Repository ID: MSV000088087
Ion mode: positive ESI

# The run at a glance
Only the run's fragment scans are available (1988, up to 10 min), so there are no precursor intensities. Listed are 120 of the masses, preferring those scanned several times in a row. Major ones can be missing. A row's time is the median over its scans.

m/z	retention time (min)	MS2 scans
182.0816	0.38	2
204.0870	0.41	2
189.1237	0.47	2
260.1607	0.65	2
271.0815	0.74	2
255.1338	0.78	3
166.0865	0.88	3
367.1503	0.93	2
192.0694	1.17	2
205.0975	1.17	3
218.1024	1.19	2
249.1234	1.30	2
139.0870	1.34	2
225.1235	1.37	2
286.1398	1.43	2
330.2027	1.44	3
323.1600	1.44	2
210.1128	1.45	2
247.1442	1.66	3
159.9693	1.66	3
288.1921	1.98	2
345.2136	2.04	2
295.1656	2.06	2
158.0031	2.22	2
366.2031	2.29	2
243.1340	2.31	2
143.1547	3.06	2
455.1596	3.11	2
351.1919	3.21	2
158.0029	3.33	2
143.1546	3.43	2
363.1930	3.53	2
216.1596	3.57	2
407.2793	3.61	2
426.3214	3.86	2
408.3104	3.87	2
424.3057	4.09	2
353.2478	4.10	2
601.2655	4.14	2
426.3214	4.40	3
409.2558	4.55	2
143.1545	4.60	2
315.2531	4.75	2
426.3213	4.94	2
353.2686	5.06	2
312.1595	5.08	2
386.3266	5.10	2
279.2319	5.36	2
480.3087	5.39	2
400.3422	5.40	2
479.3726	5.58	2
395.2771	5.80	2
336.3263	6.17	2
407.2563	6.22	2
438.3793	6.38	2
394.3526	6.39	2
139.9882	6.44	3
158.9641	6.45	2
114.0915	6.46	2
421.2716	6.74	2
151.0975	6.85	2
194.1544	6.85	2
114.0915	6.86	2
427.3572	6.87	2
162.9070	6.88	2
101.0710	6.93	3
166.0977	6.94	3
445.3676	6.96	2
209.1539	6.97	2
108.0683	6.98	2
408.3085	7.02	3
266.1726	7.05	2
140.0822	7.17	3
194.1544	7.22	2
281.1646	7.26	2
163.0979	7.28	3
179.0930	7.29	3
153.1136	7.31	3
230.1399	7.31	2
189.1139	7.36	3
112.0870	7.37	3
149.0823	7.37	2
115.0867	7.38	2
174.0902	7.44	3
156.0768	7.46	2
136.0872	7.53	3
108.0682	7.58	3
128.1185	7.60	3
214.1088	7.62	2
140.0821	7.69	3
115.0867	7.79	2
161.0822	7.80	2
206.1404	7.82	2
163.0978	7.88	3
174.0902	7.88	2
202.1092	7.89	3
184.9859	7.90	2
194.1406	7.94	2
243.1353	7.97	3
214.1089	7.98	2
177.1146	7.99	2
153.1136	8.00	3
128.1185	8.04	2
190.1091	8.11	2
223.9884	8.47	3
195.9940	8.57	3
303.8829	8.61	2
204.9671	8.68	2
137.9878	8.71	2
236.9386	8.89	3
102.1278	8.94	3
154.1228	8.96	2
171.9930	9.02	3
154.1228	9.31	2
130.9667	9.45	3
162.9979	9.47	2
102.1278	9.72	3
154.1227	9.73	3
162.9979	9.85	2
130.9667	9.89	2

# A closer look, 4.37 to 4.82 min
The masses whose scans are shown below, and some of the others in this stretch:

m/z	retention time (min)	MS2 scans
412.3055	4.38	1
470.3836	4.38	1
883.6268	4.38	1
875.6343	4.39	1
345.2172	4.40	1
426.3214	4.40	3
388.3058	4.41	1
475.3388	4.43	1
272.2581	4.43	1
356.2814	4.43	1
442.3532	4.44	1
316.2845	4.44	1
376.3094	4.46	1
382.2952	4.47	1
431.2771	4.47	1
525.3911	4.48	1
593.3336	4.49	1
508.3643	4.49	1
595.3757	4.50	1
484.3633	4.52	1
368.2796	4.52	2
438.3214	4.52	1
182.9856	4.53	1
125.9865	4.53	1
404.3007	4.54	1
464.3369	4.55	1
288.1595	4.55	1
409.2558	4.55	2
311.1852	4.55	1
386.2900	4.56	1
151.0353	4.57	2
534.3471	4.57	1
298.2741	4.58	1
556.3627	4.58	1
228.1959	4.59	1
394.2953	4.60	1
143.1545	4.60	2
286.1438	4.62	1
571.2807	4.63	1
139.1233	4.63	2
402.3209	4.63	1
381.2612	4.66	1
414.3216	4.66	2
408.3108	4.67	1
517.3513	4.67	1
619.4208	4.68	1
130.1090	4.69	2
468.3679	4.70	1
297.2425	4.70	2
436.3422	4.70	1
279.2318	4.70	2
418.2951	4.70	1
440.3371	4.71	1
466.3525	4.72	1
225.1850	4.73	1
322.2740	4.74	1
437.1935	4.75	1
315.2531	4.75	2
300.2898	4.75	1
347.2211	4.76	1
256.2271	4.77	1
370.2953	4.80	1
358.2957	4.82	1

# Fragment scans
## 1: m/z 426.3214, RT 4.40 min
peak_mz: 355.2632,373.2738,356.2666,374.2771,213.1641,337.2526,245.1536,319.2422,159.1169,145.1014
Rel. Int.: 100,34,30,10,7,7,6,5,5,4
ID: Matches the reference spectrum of cholic acid. Formula C24H40O5, ion [M+NH4]+, structure CC(CCC(=O)O)C1CCC2C3C(O)CC4CC(O)CCC4(C)C3CC(O)C12C.
Fragment ions:
  145.1014 C11H13+
  159.1169 C12H15+
  213.1641 C16H21+
  337.2526 C24H33O+
  355.2632 C24H35O2+
  373.2738 C24H37O3+ loss of 2 H2O + NH3

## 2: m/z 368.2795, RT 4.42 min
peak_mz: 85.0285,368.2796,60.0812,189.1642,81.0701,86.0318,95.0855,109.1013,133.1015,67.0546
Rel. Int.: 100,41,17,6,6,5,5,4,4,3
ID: CAR 14:2, C21H37NO4, [M+H]+; acylcarnitine by its class-specific fragments. The chain is known only by its carbons and double bonds.
Fragment ions:
  60.0812 C3H10N+
  81.0701 C6H9+
  85.0285 C4H5O2+
  95.0855 C7H11+
  189.1642 C14H21+ loss of C7H17NO4
  368.2796 C21H38NO4+ precursor

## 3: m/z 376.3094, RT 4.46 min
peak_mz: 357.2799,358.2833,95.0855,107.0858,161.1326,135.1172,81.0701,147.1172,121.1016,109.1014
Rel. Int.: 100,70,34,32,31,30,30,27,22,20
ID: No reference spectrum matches. Formula: undetermined. By mass alone: 161.1326 C12H17+, 147.1172 C11H15+, 135.1172 C10H15+, 121.1016 C9H13+, 109.1014 C8H13+, 107.0858 C8H11+, 95.0855 C7H11+, 81.0701 C6H9+.

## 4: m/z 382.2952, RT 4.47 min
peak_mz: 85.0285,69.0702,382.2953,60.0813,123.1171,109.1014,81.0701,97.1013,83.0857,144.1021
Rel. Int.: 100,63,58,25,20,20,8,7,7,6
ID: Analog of CAR 18:2; mass difference -42.0470, -C3H6. So [M+H]+ of C22H39NO4. Likely change: C3H6 fewer (shorter chain). The link is tentative.
Fragment ions:
  60.0813 C3H10N+
  69.0702 C5H9+
  81.0701 C6H9+
  83.0857 C6H11+
  85.0285 C4H5O2+
  97.1013 C7H13+
  109.1014 C8H13+
  123.1171 C9H15+
  144.1021 C7H14NO2+
  382.2953 C22H40NO4+ precursor

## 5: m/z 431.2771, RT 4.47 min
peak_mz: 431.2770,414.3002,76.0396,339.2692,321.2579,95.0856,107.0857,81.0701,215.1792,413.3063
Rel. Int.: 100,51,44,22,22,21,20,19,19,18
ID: Appears at about the same time as scan 1, and the two masses fit one molecule, C24H40O5, as [M+NH4]+ there and [M+Na]+ here. The ion is then C24H40NaO5+.
Fragment ions:
  81.0701 C6H9+
  95.0856 C7H11+
  107.0857 C8H11+
  215.1792 C16H23+
  339.2692 C24H35O+
  431.2770 C24H40NaO5+ precursor

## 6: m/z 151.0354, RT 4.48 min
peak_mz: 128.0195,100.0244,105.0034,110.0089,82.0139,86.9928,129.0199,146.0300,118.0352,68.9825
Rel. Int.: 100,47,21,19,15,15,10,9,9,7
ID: Probably not a sample metabolite as such: magnesium adduct ion, MgC5H7N2O2+. (p = 0.79)

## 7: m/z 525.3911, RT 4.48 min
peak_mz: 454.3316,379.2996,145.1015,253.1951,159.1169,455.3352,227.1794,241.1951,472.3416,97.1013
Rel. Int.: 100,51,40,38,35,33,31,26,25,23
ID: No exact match. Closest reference: trihydroxycholestanoic acid, CC(CCCC(C)C1CCC2C3C(O)CC4CC(O)CCC4(C)C3CC(O)C12C)C(=O)O ([M+NH4]+ 468.3684), shifted by +57.0215 (+C2H3NO). Likely C29H49NO6, observed as [M+NH4]+. The formula is firmer than the structure.
Fragment ions:
  97.1013 C7H13+
  145.1015 C11H13+
  159.1169 C12H15+
  227.1794 C17H23+
  241.1951 C18H25+
  253.1951 C19H25+
  379.2996 C27H39O+
  454.3316 C29H44NO3+
  472.3416 C29H46NO4+ loss of 2 H2O + NH3

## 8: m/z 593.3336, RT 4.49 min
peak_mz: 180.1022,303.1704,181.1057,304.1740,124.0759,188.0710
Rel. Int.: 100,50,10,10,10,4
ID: Tentatively Urobilinogen, CCC1=C(C)C(Cc2[nH]c(Cc3[nH]c(CC4NC(=O)C(C)=C4CC)c(C)c3CCC(=O)O)c(CCC(=O)O)c2C)NC1=O (C33H44N4O6, [M+H]+). (p = 0.64).
Candidates for C33H44N4O6 [M+H]+, with the chance of each:
  Urobilinogen, CCC1=C(C)C(Cc2[nH]c(Cc3[nH]c(CC4NC(=O)C(C)=C4CC)c(C)c3CCC(=O)O)c(CCC(=O)O)c2C)NC1=O: 0.64
  CCC1=C(C)C(Cc2[nH]c(Cc3[nH]c(CC4NC(=O)C(CC)=C4C)c(C)c3CCC(=O)O)c(CCC(=O)O)c2C)NC1=O: 0.06
  not listed: 0.30
Fragment ions:
  124.0759 C7H10NO+
  180.1022 C10H14NO2+
  188.0710 C11H10NO2+
  303.1704 C17H23N2O3+

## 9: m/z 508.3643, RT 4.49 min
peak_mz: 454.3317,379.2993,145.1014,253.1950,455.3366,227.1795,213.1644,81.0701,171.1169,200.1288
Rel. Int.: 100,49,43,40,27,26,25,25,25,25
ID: Comes out with scan 7, and the two masses fit one molecule, C29H49NO6, as [M+NH4]+ there and [M+H]+ here. The ion is then C29H50NO6+.
Fragment ions:
  81.0701 C6H9+
  145.1014 C11H13+
  171.1169 C13H15+
  200.1288 C10H18NO3+
  213.1644 C16H21+
  227.1795 C17H23+
  253.1950 C19H25+
  379.2993 C27H39O+
  454.3317 C29H44NO3+ loss of 3 H2O

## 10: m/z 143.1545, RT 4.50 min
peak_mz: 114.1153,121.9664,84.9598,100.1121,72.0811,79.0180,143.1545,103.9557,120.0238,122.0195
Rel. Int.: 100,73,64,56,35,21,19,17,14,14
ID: Likely formula C8H18N2 ([M+H]+, ion C8H19N2+). Much of the strong signal is not assigned to this ion.

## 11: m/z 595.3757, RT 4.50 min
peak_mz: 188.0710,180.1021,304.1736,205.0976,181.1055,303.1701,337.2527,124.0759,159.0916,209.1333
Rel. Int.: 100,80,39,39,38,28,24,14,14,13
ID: [M+H]+ of C35H50N2O6; a weak lead is Trp-CA, CC(CCC(=O)NC(Cc1c[nH]c2ccccc12)C(=O)O)C1CCC2C3C(O)CC4CC(O)CCC4(C)C3CC(O)C12C or something close to it. (p = 0.70). Likely class: Steroids and steroid derivatives.
Candidates for C35H50N2O6 [M+H]+, with the chance of each:
  Trp-CA, CC(CCC(=O)NC(Cc1c[nH]c2ccccc12)C(=O)O)C1CCC2C3C(O)CC4CC(O)CCC4(C)C3CC(O)C12C: 0.20
  not listed: 0.80
Fragment ions:
  124.0759 C7H10NO+
  159.0916 C10H11N2+
  180.1021 C10H14NO2+
  188.0710 C11H10NO2+
  205.0976 C11H13N2O2+
  209.1333 C16H17+
  303.1701 C17H23N2O3+
  337.2527 C24H33O+

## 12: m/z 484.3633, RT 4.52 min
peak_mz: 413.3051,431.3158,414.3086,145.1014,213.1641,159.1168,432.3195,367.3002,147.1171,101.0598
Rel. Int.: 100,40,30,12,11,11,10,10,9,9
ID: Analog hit: trihydroxycholestanoic acid | CC(CCCC(C)C1CCC2C3C(O)CC4CC(O)CCC4(C)C3CC(O)C12C)C(=O)O | [M+NH4]+ | delta +15.9949 | +O. Formula C27H46O6, [M+NH4]+. Probably an extra oxygen (hydroxylated or oxidized form); the site is not known. The scaffold is a hypothesis.
Fragment ions:
  145.1014 C11H13+
  147.1171 C11H15+
  159.1168 C12H15+
  213.1641 C16H21+
  413.3051 C27H41O3+
  431.3158 C27H43O4+ loss of 2 H2O + NH3

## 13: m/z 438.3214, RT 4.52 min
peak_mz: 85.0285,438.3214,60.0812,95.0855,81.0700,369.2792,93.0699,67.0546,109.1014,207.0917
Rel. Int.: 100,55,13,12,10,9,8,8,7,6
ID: Level 3: CAR 18:3;O | C25H43NO5 | [M+H]+.
Fragment ions:
  60.0812 C3H10N+
  67.0546 C5H7+
  81.0700 C6H9+
  85.0285 C4H5O2+
  93.0699 C7H9+
  95.0855 C7H11+
  109.1014 C8H13+
  438.3214 C25H44NO5+ precursor

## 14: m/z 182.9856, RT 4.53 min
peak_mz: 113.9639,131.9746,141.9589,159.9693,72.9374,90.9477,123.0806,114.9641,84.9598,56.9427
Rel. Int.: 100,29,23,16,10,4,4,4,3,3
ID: Likely inorganic or metal-containing ion. (p = 0.80)

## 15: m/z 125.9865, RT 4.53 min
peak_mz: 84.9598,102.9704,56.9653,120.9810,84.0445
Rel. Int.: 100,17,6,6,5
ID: Probably not a sample metabolite as such: calcium adduct ion, CaC3H4NO2+. (p = 0.65)

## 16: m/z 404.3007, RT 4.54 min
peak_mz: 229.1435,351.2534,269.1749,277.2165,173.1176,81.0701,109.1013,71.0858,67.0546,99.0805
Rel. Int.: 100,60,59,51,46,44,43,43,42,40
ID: Likely formula C21H38O6 ([M+NH4]+, ion C21H42NO6+). (p = 0.91).
Fragment ions:
  67.0546 C5H7+
  71.0858 C5H11+
  81.0701 C6H9+
  99.0805 C6H11O+
  109.1013 C8H13+
  173.1176 C9H17O3+
  229.1435 C12H21O4+ loss of C9H21NO2
  277.2165 C18H29O2+
  351.2534 C21H35O4+ loss of 2 H2O + NH3

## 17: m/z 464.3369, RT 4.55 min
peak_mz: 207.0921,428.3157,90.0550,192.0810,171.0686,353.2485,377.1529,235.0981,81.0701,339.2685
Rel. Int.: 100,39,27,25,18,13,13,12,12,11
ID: Ion formula C27H46NO5+; adduct and structure open. (p = 0.92). Likely class: Steroids and steroid derivatives. A better scan would help confirm this.
Fragment ions:
  81.0701 C6H9+
  90.0550 C3H8NO2+
  171.0686 C11H9NO+•
  192.0810 C14H10N+
  339.2685 C24H35O+
  353.2485 C24H33O2+
  428.3157 C27H42NO3+ loss of 2 H2O

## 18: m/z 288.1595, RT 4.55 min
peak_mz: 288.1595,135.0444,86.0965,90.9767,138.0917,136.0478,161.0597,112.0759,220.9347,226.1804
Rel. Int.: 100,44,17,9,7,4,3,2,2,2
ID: Level 2: Piperanine | C17H21NO3 | [M+H]+ | O=C(C=CCCc1ccc2c(c1)OCO2)N1CCCCC1.
Fragment ions:
  86.0965 C5H12N+ (*N1CCCCC1)
  112.0759 C6H10NO+ (*C(=O)N1CCCCC1)
  135.0444 C8H7O2+ methylenedioxybenzyl or methoxybenzoyl
  138.0917 C8H12NO+ (*C=CC(=O)N1CCCCC1)
  161.0597 C10H9O2+ loss of C7H13NO
  288.1595 C17H22NO3+ precursor

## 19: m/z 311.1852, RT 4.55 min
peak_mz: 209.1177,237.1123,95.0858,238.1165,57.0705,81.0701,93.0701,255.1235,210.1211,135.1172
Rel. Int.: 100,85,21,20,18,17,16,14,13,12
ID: Best ion formula, uncertain: C17H27O5+. (p = 0.88).
Fragment ions:
  57.0705 C4H9+
  81.0701 C6H9+
  93.0701 C7H9+
  95.0858 C7H11+
  135.1172 C10H15+ loss of C7H12O5
  209.1177 C12H17O3+ loss of C5H10O2
  237.1123 C13H17O4+ loss of C4H10O
  255.1235 C13H19O5+ loss of C4H8

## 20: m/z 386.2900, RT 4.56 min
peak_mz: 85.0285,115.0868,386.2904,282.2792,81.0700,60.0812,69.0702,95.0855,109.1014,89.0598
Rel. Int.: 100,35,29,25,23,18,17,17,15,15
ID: acylcarnitine; CAR 14:1;O; C21H39NO5; [M+H]+.
Fragment ions:
  60.0812 C3H10N+
  69.0702 C5H9+
  81.0700 C6H9+
  85.0285 C4H5O2+
  95.0855 C7H11+
  109.1014 C8H13+
  282.2792 C18H36NO+ loss of C3H4O4
  386.2904 C21H40NO5+ precursor

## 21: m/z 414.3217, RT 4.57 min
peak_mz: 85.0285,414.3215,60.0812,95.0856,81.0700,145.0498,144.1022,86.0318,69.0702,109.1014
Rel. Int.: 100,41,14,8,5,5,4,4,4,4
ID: Lipid: CAR 16:1;O (C23H43NO5, [M+H]+).
Fragment ions:
  60.0812 C3H10N+
  69.0702 C5H9+
  81.0700 C6H9+
  85.0285 C4H5O2+
  95.0856 C7H11+
  144.1022 C7H14NO2+
  145.0498 C6H9O4+
  414.3215 C23H44NO5+ precursor

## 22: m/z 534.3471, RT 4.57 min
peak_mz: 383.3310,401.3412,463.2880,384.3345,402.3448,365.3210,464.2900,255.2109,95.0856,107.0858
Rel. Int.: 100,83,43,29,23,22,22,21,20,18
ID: Likely formula C27H48O7S ([M+NH4]+, ion C27H52NO7S+).

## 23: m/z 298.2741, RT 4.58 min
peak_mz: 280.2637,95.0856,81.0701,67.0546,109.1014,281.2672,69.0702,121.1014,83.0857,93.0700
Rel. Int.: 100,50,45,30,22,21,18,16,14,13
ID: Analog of SPB 17:1;O2; mass difference +12.0000, +C. Formula C18H35NO2, [M+H]+. The formula is firmer than the structure.
Fragment ions:
  67.0546 C5H7+
  69.0702 C5H9+
  81.0701 C6H9+
  83.0857 C6H11+
  93.0700 C7H9+
  95.0856 C7H11+
  109.1014 C8H13+ loss of C10H23NO2
  121.1014 C9H13+
  280.2637 C18H34NO+ loss of H2O

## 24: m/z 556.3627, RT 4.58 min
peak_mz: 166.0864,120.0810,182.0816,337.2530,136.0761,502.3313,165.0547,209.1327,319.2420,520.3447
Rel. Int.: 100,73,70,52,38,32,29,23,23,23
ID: Likely formula C33H49NO6 ([M+H]+, ion C33H50NO6+). (p = 0.98).
Candidates for C33H49NO6 [M+H]+, with the chance of each:
  Phe-CA, CC(CCC(=O)NC(Cc1ccccc1)C(=O)O)C1CCC2C3C(O)CC4CC(O)CCC4(C)C3CC(O)C12C: 0.26
  Tyr-HDCA, CC(CCC(=O)NC(Cc1ccc(O)cc1)C(=O)O)C1CCC2C3CC(O)C4CC(O)CCC4(C)C3CCC12C (in silico): 0.12
  not listed: 0.62
Fragment ions:
  120.0810 C8H10N+
  136.0761 C8H10NO+
  165.0547 C9H9O3+
  166.0864 C9H12NO2+
  182.0816 C9H12NO3+
  209.1327 C16H17+
  319.2420 C24H31+
  337.2530 C24H33O+
  502.3313 C33H44NO3+ loss of 3 H2O

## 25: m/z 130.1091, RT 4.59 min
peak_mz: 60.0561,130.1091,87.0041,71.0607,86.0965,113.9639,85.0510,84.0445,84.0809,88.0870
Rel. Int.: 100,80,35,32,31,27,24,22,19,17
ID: Likely formula C4H11N5 ([M+H]+, ion C4H12N5+). (p = 0.98).
Fragment ions:
  71.0607 C3H7N2+ loss of CH5N3
  88.0870 C3H10N3+ loss of CH2N2
  130.1091 C4H12N5+ precursor

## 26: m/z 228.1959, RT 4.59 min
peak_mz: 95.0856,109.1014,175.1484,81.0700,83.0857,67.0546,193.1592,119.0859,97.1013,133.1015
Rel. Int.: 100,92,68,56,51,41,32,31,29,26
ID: Ion formula C13H26NO2+; adduct and structure open. (p = 1.00). Likely class: Fatty Acyls.
Fragment ions:
  67.0546 C5H7+ loss of C8H19NO2
  81.0700 C6H9+ loss of C7H17NO2
  83.0857 C6H11+ loss of C7H15NO2
  95.0856 C7H11+ loss of C6H15NO2
  97.1013 C7H13+ loss of C6H13NO2
  109.1014 C8H13+ loss of C5H13NO2
  119.0859 C9H11+
  133.1015 C10H13+
  175.1484 C13H19+ loss of 2 H2O + NH3
  193.1592 C13H21O+ loss of H2O + NH3

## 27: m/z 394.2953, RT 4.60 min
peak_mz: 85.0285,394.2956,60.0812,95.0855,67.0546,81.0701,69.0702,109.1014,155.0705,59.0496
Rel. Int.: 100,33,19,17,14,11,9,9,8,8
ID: Ion formula C23H40NO4+; adduct and structure open. (p = 1.00).
Fragment ions:
  59.0496 C3H7O+
  60.0812 C3H10N+
  67.0546 C5H7+
  69.0702 C5H9+
  81.0701 C6H9+
  85.0285 C4H5O2+
  95.0855 C7H11+
  109.1014 C8H13+
  155.0705 C8H11O3+
  394.2956 C23H40NO4+ precursor

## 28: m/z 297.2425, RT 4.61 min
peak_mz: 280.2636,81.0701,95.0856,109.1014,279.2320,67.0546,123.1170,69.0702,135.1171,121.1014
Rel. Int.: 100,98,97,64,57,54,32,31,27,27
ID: Ion formula C18H33O3+; adduct and structure open. (p = 1.00).
Fragment ions:
  67.0546 C5H7+
  69.0702 C5H9+
  81.0701 C6H9+
  95.0856 C7H11+
  109.1014 C8H13+ loss of C10H20O3
  121.1014 C9H13+ loss of C9H20O3
  123.1170 C9H15+ loss of C9H18O3
  135.1171 C10H15+ loss of C8H18O3
  279.2320 C18H31O2+ loss of H2O

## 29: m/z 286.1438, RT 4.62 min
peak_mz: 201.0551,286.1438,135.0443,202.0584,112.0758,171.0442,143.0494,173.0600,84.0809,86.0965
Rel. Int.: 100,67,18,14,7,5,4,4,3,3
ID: [M+H]+ of Piperine (C17H19NO3); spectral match. O=C(C=CC=Cc1ccc2c(c1)OCO2)N1CCCCC1.
Fragment ions:
  84.0809 C5H10N+ tetrahydropyridinium (piperidine type)
  86.0965 C5H12N+ (*N1CCCCC1)
  112.0758 C6H10NO+ (*C(=O)N1CCCCC1)
  135.0443 C8H7O2+ loss of C9H13NO
  143.0494 C10H7O+ loss of C7H13NO2
  171.0442 C11H7O2+ loss of C6H13NO
  173.0600 C11H9O2+ (*C=CC=Cc1ccc2c(c1)OCO2)
  201.0551 C12H9O3+ (*C(=O)C=CC=Cc1ccc2c(c1)OCO2)
  286.1438 C17H20NO3+ precursor

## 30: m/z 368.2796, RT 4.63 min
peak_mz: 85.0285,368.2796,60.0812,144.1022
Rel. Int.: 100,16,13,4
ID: [M+H]+ of CAR 14:2, C21H37NO4 (rule-based lipid annotation). The chain is known only by its carbons and double bonds.
Fragment ions:
  60.0812 C3H10N+
  85.0285 C4H5O2+
  368.2796 C21H38NO4+ precursor

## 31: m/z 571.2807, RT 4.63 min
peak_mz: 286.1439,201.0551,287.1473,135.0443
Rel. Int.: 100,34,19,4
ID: Comes out with scan 29, and together they fit one molecule, C17H19NO3, as [M+H]+ there and [2M+H]+ here. The ion is then C34H39N2O6+.
Fragment ions:
  135.0443 C8H7O2+
  201.0551 C12H9O3+
  286.1439 C17H20NO3+

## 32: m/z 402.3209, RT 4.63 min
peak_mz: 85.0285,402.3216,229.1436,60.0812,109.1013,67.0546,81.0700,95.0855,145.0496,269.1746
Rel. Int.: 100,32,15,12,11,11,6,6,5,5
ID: Level 3: CAR 15:0;O | C22H43NO5 | [M+H]+. Only the carbons, unsaturation and extra oxygens of the chain are known.
Fragment ions:
  60.0812 C3H10N+
  67.0546 C5H7+
  81.0700 C6H9+
  85.0285 C4H5O2+
  95.0855 C7H11+
  109.1013 C8H13+
  145.0496 C6H9O4+
  229.1436 C12H21O4+ loss of C10H23NO
  402.3216 C22H44NO5+ precursor

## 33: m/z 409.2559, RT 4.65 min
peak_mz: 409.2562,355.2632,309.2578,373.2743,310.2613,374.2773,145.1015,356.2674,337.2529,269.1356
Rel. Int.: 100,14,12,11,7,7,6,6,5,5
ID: Appears at about the same time as scan 16, and the two masses fit one molecule, C21H38O6, as [M+NH4]+ there and [M+Na]+ here. From this scan alone: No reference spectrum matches. Formula: undetermined. By mass alone: 145.1015 C11H13+.

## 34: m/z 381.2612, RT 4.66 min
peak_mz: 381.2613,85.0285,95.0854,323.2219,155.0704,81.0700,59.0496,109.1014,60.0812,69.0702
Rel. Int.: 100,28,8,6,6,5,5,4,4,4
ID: Best ion formula, uncertain: C20H38NaO5+. This ion alone may not settle the call. (p = 0.68).
Fragment ions:
  59.0496 C3H7O+
  69.0702 C5H9+
  81.0700 C6H9+
  85.0285 C4H5O2+
  95.0854 C7H11+
  109.1014 C8H13+
  155.0704 C8H11O3+
  381.2613 C20H38NaO5+ precursor

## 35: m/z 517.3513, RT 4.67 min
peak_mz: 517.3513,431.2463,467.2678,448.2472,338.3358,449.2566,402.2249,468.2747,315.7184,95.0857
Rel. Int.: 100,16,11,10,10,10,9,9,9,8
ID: Best ion formula, uncertain: C29H50NaO6+. This ion alone may not settle the call.

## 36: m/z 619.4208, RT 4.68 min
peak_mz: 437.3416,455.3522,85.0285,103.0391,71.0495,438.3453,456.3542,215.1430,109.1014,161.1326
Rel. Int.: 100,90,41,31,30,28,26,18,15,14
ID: Likely formula C36H58O8 ([M+H]+, ion C36H59O8+). (p = 0.92).
Fragment ions:
  71.0495 C4H7O+
  85.0285 C4H5O2+
  103.0391 C4H7O3+
  109.1014 C8H13+
  161.1326 C12H17+
  215.1430 C15H19O+
  437.3416 C30H45O2+ loss of C6H14O6
  455.3522 C30H47O3+ loss of C6H12O5

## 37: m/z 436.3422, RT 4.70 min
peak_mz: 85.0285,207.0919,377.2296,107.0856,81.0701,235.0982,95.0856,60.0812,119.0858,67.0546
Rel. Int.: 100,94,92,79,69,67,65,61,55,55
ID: A weak lead: CAR 19:3, C26H45NO4, [M+H]+. (p = 0.56).
Fragment ions:
  60.0812 C3H10N+
  67.0546 C5H7+
  81.0701 C6H9+
  85.0285 C4H5O2+
  95.0856 C7H11+
  107.0856 C8H11+
  119.0858 C9H11+

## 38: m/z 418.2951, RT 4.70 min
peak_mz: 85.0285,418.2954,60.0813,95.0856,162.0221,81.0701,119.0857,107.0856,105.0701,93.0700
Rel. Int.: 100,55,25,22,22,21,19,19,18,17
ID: A weak lead: CAR 18:5, C25H39NO4, [M+H]+. (p = 0.65).
Fragment ions:
  60.0813 C3H10N+
  81.0701 C6H9+
  85.0285 C4H5O2+
  93.0700 C7H9+
  95.0856 C7H11+
  105.0701 C8H9+
  107.0856 C8H11+
  119.0857 C9H11+
  418.2954 C25H40NO4+ precursor

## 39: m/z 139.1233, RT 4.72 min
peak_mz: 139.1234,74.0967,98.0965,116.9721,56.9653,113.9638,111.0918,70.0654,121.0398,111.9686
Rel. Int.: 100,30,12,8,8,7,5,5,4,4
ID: Best ion formula, uncertain: C8H15N2+. A better scan would help confirm this. (p = 0.72).
Fragment ions:
  70.0654 C4H8N+ loss of C4H7N
  74.0967 C4H12N+ loss of C4H3N
  98.0965 C6H12N+ loss of C2H3N
  111.0918 C6H11N2+ loss of C2H4
  139.1234 C8H15N2+ precursor

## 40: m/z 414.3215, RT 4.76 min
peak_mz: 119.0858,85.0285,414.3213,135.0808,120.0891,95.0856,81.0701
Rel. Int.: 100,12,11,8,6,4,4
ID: Ion formula C23H44NO5+; adduct and structure open. (p = 1.00).
Fragment ions:
  85.0285 C4H5O2+
  95.0856 C7H11+
  119.0858 C9H11+
  135.0808 C9H11O+
  414.3213 C23H44NO5+ precursor

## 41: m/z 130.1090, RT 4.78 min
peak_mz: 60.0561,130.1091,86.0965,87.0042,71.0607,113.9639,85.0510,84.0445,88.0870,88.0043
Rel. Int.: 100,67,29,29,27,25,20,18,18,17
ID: Likely formula C4H11N5 ([M+H]+, ion C4H12N5+). (p = 0.98).
Fragment ions:
  71.0607 C3H7N2+ loss of CH5N3
  88.0870 C3H10N3+ loss of CH2N2
  130.1091 C4H12N5+ precursor

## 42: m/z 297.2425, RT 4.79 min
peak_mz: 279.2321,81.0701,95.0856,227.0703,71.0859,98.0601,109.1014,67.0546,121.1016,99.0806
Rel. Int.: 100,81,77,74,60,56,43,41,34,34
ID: Ion formula C18H33O3+; adduct and structure open. (p = 0.99).
Fragment ions:
  67.0546 C5H7+
  71.0859 C5H11+
  81.0701 C6H9+
  95.0856 C7H11+
  99.0806 C6H11O+ loss of C12H22O2
  109.1014 C8H13+ loss of C10H20O3
  121.1016 C9H13+ loss of C9H20O3
  279.2321 C18H31O2+ loss of H2O

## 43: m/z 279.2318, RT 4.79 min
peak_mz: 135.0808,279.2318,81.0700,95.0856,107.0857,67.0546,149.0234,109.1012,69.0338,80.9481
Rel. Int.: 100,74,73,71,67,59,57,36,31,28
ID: Ion formula C18H31O2+; adduct and structure open. (p = 1.00).
Fragment ions:
  67.0546 C5H7+
  69.0338 C4H5O+
  81.0700 C6H9+ loss of C12H22O2
  95.0856 C7H11+ loss of C11H20O2
  107.0857 C8H11+ loss of C10H20O2
  109.1012 C8H13+ loss of C10H18O2
  135.0808 C9H11O+ loss of C9H20O
  279.2318 C18H31O2+ precursor

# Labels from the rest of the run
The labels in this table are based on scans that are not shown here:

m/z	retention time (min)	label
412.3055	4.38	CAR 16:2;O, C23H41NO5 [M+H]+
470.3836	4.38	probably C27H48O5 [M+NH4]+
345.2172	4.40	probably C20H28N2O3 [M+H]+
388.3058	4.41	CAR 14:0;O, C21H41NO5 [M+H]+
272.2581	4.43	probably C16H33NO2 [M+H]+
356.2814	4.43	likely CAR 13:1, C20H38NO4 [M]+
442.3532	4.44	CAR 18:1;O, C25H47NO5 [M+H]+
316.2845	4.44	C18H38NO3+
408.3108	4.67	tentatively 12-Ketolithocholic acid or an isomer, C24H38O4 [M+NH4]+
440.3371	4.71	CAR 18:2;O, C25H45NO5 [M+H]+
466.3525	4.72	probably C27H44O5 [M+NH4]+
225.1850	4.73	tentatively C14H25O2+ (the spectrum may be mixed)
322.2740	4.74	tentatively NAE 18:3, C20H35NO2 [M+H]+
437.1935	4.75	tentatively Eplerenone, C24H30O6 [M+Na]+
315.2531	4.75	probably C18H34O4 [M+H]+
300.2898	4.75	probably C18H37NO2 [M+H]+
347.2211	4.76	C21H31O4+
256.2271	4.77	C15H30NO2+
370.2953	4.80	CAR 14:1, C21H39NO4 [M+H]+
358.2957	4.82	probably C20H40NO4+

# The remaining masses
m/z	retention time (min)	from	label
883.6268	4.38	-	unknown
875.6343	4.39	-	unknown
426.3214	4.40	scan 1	putatively cholic acid, C24H40O5 [M+NH4]+
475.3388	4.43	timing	probably [M+Na]+ of the molecule that gives 470.3836 (C27H48O5)
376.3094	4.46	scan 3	unknown
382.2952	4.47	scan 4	probably C22H39NO4 [M+H]+
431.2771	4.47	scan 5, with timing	probably [M+Na]+ of the molecule that gives 426.3214 (putatively cholic acid)
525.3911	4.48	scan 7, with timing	probably [M+NH4]+ of the molecule that gives 508.3643 (C29H49NO6)
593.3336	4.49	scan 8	tentatively Urobilinogen, C33H44N4O6 [M+H]+
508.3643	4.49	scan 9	probably C29H49NO6 [M+H]+
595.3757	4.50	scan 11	tentatively Trp-CA or an isomer, C35H50N2O6 [M+H]+
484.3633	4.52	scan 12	probably C27H46O6 [M+NH4]+
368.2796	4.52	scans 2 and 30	CAR 14:2, C21H37NO4 [M+H]+
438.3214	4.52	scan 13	CAR 18:3;O, C25H43NO5 [M+H]+
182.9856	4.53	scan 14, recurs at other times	probably an inorganic or metal-containing ion (perhaps background, or a peak's tail)
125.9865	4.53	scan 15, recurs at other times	probably a calcium adduct ion (perhaps background, or a peak's tail)
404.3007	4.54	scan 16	probably C21H38O6 [M+NH4]+
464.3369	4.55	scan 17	probably C27H46NO5+
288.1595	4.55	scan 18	putatively Piperanine, C17H21NO3 [M+H]+
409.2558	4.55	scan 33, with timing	probably [M+Na]+ of the molecule that gives 404.3007 (C21H38O6)
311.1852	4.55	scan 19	tentatively C17H27O5+
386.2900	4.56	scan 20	CAR 14:1;O, C21H39NO5 [M+H]+
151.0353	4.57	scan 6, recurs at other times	probably a magnesium adduct ion (perhaps background, or a peak's tail)
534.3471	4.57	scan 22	probably C27H48O7S [M+NH4]+
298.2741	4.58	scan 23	probably C18H35NO2 [M+H]+
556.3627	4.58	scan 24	probably C33H49NO6 [M+H]+
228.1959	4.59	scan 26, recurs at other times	C13H26NO2+ (perhaps background, or a peak's tail)
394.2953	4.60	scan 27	C23H40NO4+
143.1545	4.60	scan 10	probably C8H18N2 [M+H]+ (the spectrum may be mixed)
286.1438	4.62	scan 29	putatively Piperine, C17H19NO3 [M+H]+
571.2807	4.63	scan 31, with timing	probably [2M+H]+ of the molecule that gives 286.1438 (putatively Piperine)
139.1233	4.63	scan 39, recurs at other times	tentatively C8H15N2+ (perhaps background, or a peak's tail)
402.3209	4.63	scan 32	CAR 15:0;O, C22H43NO5 [M+H]+
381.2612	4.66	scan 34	tentatively C20H38NaO5+
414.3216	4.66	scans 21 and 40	CAR 16:1;O, C23H43NO5 [M+H]+
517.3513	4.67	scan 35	tentatively C29H50NaO6+
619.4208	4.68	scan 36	probably C36H58O8 [M+H]+
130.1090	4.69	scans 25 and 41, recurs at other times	probably C4H11N5 [M+H]+ (perhaps background, or a peak's tail)
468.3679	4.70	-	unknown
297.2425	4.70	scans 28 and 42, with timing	probably [M+H-H2O]+ of the molecule that gives 315.2531 (C18H34O4)
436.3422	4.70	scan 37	tentatively CAR 19:3, C26H45NO4 [M+H]+
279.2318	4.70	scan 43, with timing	probably [M+H-2H2O]+ of the molecule that gives 315.2531 (C18H34O4)
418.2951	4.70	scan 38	tentatively CAR 18:5, C25H39NO4 [M+H]+

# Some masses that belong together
- At 4.38 min, 2 masses probably come from one molecule, C27H48O5: 470.3836 [M+NH4]+ and 475.3388 [M+Na]+.
- At 4.40 min, 2 masses probably come from one molecule, putatively cholic acid (C24H40O5): 426.3214 [M+NH4]+ and 431.2771 [M+Na]+.
- At 4.49 min, 2 masses probably come from one molecule, C29H49NO6: 508.3643 [M+H]+ and 525.3911 [M+NH4]+.
- At 4.54 min, 2 masses probably come from one molecule, C21H38O6: 404.3007 [M+NH4]+ and 409.2558 [M+Na]+.
- At 4.62 min, 2 masses probably come from one molecule, putatively Piperine (C17H19NO3): 286.1438 [M+H]+ and 571.2807 [2M+H]+.
- At 4.75 min, 3 masses probably come from one molecule, C18H34O4: 315.2531 [M+H]+, 297.2425 [M+H-H2O]+ and 279.2318 [M+H-2H2O]+.